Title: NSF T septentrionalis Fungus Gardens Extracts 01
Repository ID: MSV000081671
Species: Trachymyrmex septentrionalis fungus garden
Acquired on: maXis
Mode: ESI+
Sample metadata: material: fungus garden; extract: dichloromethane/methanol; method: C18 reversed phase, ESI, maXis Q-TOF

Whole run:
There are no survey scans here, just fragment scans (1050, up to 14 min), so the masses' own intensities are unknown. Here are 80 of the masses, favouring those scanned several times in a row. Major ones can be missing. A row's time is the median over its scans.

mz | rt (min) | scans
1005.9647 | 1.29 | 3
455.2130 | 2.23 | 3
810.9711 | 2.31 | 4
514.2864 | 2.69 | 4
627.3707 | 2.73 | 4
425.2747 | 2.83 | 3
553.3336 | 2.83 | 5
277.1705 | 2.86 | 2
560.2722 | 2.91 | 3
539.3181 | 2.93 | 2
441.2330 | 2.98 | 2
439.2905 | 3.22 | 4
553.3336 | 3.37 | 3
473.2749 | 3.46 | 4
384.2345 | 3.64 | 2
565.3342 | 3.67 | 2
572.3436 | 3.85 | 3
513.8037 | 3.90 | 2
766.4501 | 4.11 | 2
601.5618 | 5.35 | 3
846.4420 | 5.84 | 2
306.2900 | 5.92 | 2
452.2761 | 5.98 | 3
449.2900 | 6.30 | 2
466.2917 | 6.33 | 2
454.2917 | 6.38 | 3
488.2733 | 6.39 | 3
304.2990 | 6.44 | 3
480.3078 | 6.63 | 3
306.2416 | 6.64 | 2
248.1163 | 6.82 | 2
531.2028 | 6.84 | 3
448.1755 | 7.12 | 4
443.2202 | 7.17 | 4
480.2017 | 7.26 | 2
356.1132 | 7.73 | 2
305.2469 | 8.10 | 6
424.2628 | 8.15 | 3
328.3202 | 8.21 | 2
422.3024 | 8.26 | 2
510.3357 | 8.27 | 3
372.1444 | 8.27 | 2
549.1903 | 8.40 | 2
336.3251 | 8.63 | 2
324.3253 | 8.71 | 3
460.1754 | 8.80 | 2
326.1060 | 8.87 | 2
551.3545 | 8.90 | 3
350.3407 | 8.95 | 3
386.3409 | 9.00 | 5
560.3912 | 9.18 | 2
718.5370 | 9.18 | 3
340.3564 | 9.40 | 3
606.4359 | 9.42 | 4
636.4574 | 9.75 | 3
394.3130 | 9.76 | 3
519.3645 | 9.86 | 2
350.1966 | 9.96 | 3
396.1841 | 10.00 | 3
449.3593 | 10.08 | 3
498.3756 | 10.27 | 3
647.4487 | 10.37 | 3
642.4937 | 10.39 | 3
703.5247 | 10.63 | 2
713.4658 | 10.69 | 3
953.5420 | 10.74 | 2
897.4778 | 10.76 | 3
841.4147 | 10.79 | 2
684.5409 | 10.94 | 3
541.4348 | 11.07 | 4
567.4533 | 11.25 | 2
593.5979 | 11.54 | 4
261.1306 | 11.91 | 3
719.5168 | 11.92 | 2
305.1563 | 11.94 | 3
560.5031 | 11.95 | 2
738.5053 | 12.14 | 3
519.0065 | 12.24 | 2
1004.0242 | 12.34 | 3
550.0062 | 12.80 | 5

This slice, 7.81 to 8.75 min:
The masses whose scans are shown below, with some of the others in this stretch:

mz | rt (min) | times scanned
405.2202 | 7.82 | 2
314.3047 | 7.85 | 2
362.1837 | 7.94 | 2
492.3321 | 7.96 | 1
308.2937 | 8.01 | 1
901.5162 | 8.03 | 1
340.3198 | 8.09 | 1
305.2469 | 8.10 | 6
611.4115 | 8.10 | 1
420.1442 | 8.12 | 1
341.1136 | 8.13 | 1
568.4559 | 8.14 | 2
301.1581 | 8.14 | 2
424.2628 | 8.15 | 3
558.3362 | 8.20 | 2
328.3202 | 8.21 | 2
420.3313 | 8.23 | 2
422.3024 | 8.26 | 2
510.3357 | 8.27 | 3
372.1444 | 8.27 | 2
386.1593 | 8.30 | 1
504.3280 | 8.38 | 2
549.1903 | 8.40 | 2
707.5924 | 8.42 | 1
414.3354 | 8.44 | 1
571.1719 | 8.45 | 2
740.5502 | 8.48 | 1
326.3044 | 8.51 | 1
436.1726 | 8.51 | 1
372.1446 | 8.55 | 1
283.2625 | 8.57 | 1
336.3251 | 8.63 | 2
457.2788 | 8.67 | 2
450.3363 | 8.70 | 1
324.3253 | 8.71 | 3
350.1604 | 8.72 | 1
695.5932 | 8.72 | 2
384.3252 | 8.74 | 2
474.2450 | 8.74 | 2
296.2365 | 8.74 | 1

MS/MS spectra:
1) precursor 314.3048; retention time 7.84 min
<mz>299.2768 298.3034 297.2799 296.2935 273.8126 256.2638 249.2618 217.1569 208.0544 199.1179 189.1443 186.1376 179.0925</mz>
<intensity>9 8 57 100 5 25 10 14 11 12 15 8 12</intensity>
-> Ion C19H40NO2+, likely [M+H]+ of C19H39NO2; structure open. Confidence 0.94.
Chance of each structure for C19H39NO2 [M+H]+:
Heptadecanoyl Ethanolamide, CCCCCCCCCCCCCCCCC(=O)NCCO (11%)
none of these (89%)
Peaks:
256.2638 C16H34NO+ (loss of C3H6O)
296.2935 C19H38NO+ (loss of H2O)
297.2799 C19H37O2+ (loss of NH3)

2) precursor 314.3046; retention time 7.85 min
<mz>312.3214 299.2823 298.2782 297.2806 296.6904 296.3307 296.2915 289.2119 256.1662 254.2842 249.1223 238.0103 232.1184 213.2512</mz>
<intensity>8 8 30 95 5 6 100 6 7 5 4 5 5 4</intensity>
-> Composition C19H40NO2+; not identified further.

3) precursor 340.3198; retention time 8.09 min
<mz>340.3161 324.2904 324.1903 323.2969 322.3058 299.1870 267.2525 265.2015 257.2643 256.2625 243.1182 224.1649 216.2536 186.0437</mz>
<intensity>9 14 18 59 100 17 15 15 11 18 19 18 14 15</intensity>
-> Ion formula probably C21H42NO2+.

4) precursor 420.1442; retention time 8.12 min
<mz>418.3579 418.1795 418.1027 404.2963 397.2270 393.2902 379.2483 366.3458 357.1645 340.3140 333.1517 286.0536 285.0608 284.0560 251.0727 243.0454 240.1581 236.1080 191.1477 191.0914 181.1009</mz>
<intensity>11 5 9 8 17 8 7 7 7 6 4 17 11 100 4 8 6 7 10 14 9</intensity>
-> Formula candidates: C19H25F3NO4S+, score 0.57. If right, neutral C19H24F3NO4S, [M+H]+. If C19H25F3NO4S+: peaks explained: 333.1517 C19H25O3S+, 286.0536 C12H13FNO4S+, 251.0727 C13H15O3S+, 181.1009 C14H13+.

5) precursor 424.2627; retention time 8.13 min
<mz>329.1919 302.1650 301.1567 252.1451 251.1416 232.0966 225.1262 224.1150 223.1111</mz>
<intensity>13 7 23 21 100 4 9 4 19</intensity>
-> Ion C30H34NO+, likely [M+NH4]+ of C30H30O; structure open. Confidence 0.93.
Chance of each structure for C30H30O [M+NH4]+:
2,4,6-tris(1-phenylethyl)phenol, CC(c1ccccc1)c1cc(C(C)c2ccccc2)c(O)c(C(C)c2ccccc2)c1 (29%)
2,3,6-tris(1-phenylethyl)phenol, CC(c1ccccc1)c1ccc(C(C)c2ccccc2)c(C(C)c2ccccc2)c1O (8%)
2,4,5-tris(1-phenylethyl)phenol, CC(c1ccccc1)c1cc(C(C)c2ccccc2)c(C(C)c2ccccc2)cc1O (7%)
none of these (56%)
Peaks:
223.1111 C16H15O+
225.1262 C16H17O+
251.1416 C18H19O+

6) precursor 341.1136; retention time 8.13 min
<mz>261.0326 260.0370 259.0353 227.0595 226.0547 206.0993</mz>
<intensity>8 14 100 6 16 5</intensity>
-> Ion C19H21N2S2+, likely [M+H]+ of C19H20N2S2; structure open. Confidence 0.98.
Peaks:
206.0993 C12H16NS+
226.0547 C13H10N2S+•
259.0353 C13H11N2S2+ (loss of C6H10)

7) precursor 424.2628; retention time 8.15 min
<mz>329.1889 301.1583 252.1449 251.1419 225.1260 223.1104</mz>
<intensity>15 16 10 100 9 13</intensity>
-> Ion C30H34NO+, likely [M+NH4]+ of C30H30O; structure open. Confidence 0.94.
Chance of each structure for C30H30O [M+NH4]+:
2,4,6-tris(1-phenylethyl)phenol, CC(c1ccccc1)c1cc(C(C)c2ccccc2)c(O)c(C(C)c2ccccc2)c1 (29%)
2,3,6-tris(1-phenylethyl)phenol, CC(c1ccccc1)c1ccc(C(C)c2ccccc2)c(C(C)c2ccccc2)c1O (8%)
2,4,5-tris(1-phenylethyl)phenol, CC(c1ccccc1)c1cc(C(C)c2ccccc2)c(C(C)c2ccccc2)cc1O (7%)
none of these (56%)
Peaks:
251.1419 C18H19O+
301.1583 C22H21O+
329.1889 C24H25O+ (loss of C6H9N)

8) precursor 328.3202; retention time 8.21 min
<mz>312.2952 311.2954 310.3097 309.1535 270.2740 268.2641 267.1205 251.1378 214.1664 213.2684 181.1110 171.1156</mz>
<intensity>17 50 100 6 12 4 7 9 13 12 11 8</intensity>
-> Composition C20H42NO2+; not identified further. Confidence 0.99.
Peaks:
268.2641 C17H34NO+ (loss of C3H8O)
310.3097 C20H40NO+ (loss of H2O)
311.2954 C20H39O2+ (loss of NH3)

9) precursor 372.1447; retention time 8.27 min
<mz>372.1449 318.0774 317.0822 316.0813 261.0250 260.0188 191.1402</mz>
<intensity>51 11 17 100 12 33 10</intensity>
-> Ion C21H26NOS2+, likely [M+H]+ of C21H25NOS2; structure open. Confidence 0.93. Likely class: Benzothiazoles.
Chance of each structure for C21H25NOS2 [M+H]+:
CC(C)(C)c1cc(Sc2nc3ccccc3s2)cc(C(C)(C)C)c1O (in silico) (19%)
CC(C)(C)c1cc(Sc2nc3ccccc3s2)c(O)c(C(C)(C)C)c1 (in silico) (4%)
none of these (77%)
Peaks:
260.0188 C13H10NOS2+
316.0813 C17H18NOS2+ (loss of C4H8)
372.1449 C21H26NOS2+ (precursor)

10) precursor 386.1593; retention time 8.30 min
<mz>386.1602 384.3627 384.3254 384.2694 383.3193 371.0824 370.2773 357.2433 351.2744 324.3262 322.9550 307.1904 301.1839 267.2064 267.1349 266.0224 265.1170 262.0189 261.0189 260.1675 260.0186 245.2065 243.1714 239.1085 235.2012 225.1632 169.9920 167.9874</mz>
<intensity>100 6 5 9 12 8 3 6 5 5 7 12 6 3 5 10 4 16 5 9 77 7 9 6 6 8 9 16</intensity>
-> Ion formula probably C21H24NO6+.

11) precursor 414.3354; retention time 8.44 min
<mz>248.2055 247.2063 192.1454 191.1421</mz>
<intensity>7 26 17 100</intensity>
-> Ion C27H44NO2+, likely [M+NH4]+ of C27H40O2; structure open. Confidence 0.95.
Peaks:
191.1421 C13H19O+
247.2063 C17H27O+

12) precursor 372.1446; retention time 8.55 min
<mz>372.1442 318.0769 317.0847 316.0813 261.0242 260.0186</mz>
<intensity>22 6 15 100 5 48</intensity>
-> Ion C21H26NOS2+, likely [M+H]+ of C21H25NOS2; structure open. Confidence 0.93. Likely class: Benzothiazoles.
Chance of each structure for C21H25NOS2 [M+H]+:
CC(C)(C)c1cc(Sc2nc3ccccc3s2)cc(C(C)(C)C)c1O (in silico) (19%)
CC(C)(C)c1cc(Sc2nc3ccccc3s2)c(O)c(C(C)(C)C)c1 (in silico) (4%)
none of these (77%)
Peaks:
260.0186 C13H10NOS2+
316.0813 C17H18NOS2+ (loss of C4H8)
372.1442 C21H26NOS2+ (precursor)

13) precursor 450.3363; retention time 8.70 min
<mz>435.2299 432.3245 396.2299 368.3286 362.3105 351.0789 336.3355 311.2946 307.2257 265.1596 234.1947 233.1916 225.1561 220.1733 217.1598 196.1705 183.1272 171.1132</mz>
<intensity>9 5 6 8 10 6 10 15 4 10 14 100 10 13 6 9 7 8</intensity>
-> Ion formula probably C30H44NO2+. This ion alone may not settle the call.

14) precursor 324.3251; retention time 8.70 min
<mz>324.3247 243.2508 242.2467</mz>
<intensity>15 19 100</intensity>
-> Ion C21H42NO+, likely [M+H]+ of C21H41NO; structure open. Confidence 0.99.
Chance of each structure for C21H41NO [M+H]+:
CCCCCCCCCCCCCCC(=O)NC1CCCCC1 (in silico) (23%)
none of these (77%)
Peaks:
242.2467 C15H32NO+ (loss of C6H10)
324.3247 C21H42NO+ (precursor)

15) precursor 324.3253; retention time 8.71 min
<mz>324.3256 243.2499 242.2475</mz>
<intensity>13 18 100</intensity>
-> Ion C21H42NO+, likely [M+H]+ of C21H41NO; structure open. Confidence 0.96.
Chance of each structure for C21H41NO [M+H]+:
CCCCCCCCCCCCCCC(=O)NC1CCCCC1 (in silico) (10%)
none of these (90%)
Peaks:
242.2475 C15H32NO+ (loss of C6H10)
324.3256 C21H42NO+ (precursor)

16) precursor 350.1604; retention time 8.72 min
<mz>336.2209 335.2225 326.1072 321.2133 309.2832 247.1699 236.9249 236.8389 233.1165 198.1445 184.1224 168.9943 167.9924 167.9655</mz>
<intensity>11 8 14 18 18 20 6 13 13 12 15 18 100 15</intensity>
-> Formula candidates: C18H24NO6+, score 0.13.

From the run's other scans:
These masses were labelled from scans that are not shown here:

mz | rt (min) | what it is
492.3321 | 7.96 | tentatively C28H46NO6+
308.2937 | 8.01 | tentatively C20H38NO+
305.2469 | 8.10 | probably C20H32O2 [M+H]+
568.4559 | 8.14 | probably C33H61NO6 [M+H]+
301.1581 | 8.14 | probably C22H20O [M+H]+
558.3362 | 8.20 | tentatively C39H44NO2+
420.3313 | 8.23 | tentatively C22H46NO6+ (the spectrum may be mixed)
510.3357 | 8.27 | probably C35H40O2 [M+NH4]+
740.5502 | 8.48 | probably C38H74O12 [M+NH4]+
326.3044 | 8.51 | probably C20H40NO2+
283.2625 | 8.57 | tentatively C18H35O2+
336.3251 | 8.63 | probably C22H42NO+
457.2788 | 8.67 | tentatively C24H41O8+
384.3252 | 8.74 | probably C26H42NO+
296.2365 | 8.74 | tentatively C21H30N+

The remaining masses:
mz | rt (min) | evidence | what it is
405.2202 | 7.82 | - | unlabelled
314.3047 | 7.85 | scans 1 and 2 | probably C19H39NO2 [M+H]+
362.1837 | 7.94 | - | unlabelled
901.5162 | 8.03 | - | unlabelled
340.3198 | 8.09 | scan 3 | tentatively C21H42NO2+
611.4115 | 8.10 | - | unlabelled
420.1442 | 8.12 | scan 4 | unlabelled
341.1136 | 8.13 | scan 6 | probably C19H20N2S2 [M+H]+
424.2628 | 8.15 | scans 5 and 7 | probably C30H30O [M+NH4]+
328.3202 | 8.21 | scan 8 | C20H42NO2+
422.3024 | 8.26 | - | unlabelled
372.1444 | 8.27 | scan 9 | probably C21H25NOS2 [M+H]+
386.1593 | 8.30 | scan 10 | tentatively C21H24NO6+
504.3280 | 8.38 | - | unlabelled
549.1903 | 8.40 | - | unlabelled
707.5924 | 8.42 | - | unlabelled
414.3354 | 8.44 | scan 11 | probably C27H40O2 [M+NH4]+
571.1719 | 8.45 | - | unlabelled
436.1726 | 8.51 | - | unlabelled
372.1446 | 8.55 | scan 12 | probably C21H25NOS2 [M+H]+
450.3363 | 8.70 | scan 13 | tentatively C30H44NO2+
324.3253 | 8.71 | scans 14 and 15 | probably C21H41NO [M+H]+
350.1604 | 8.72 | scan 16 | unlabelled
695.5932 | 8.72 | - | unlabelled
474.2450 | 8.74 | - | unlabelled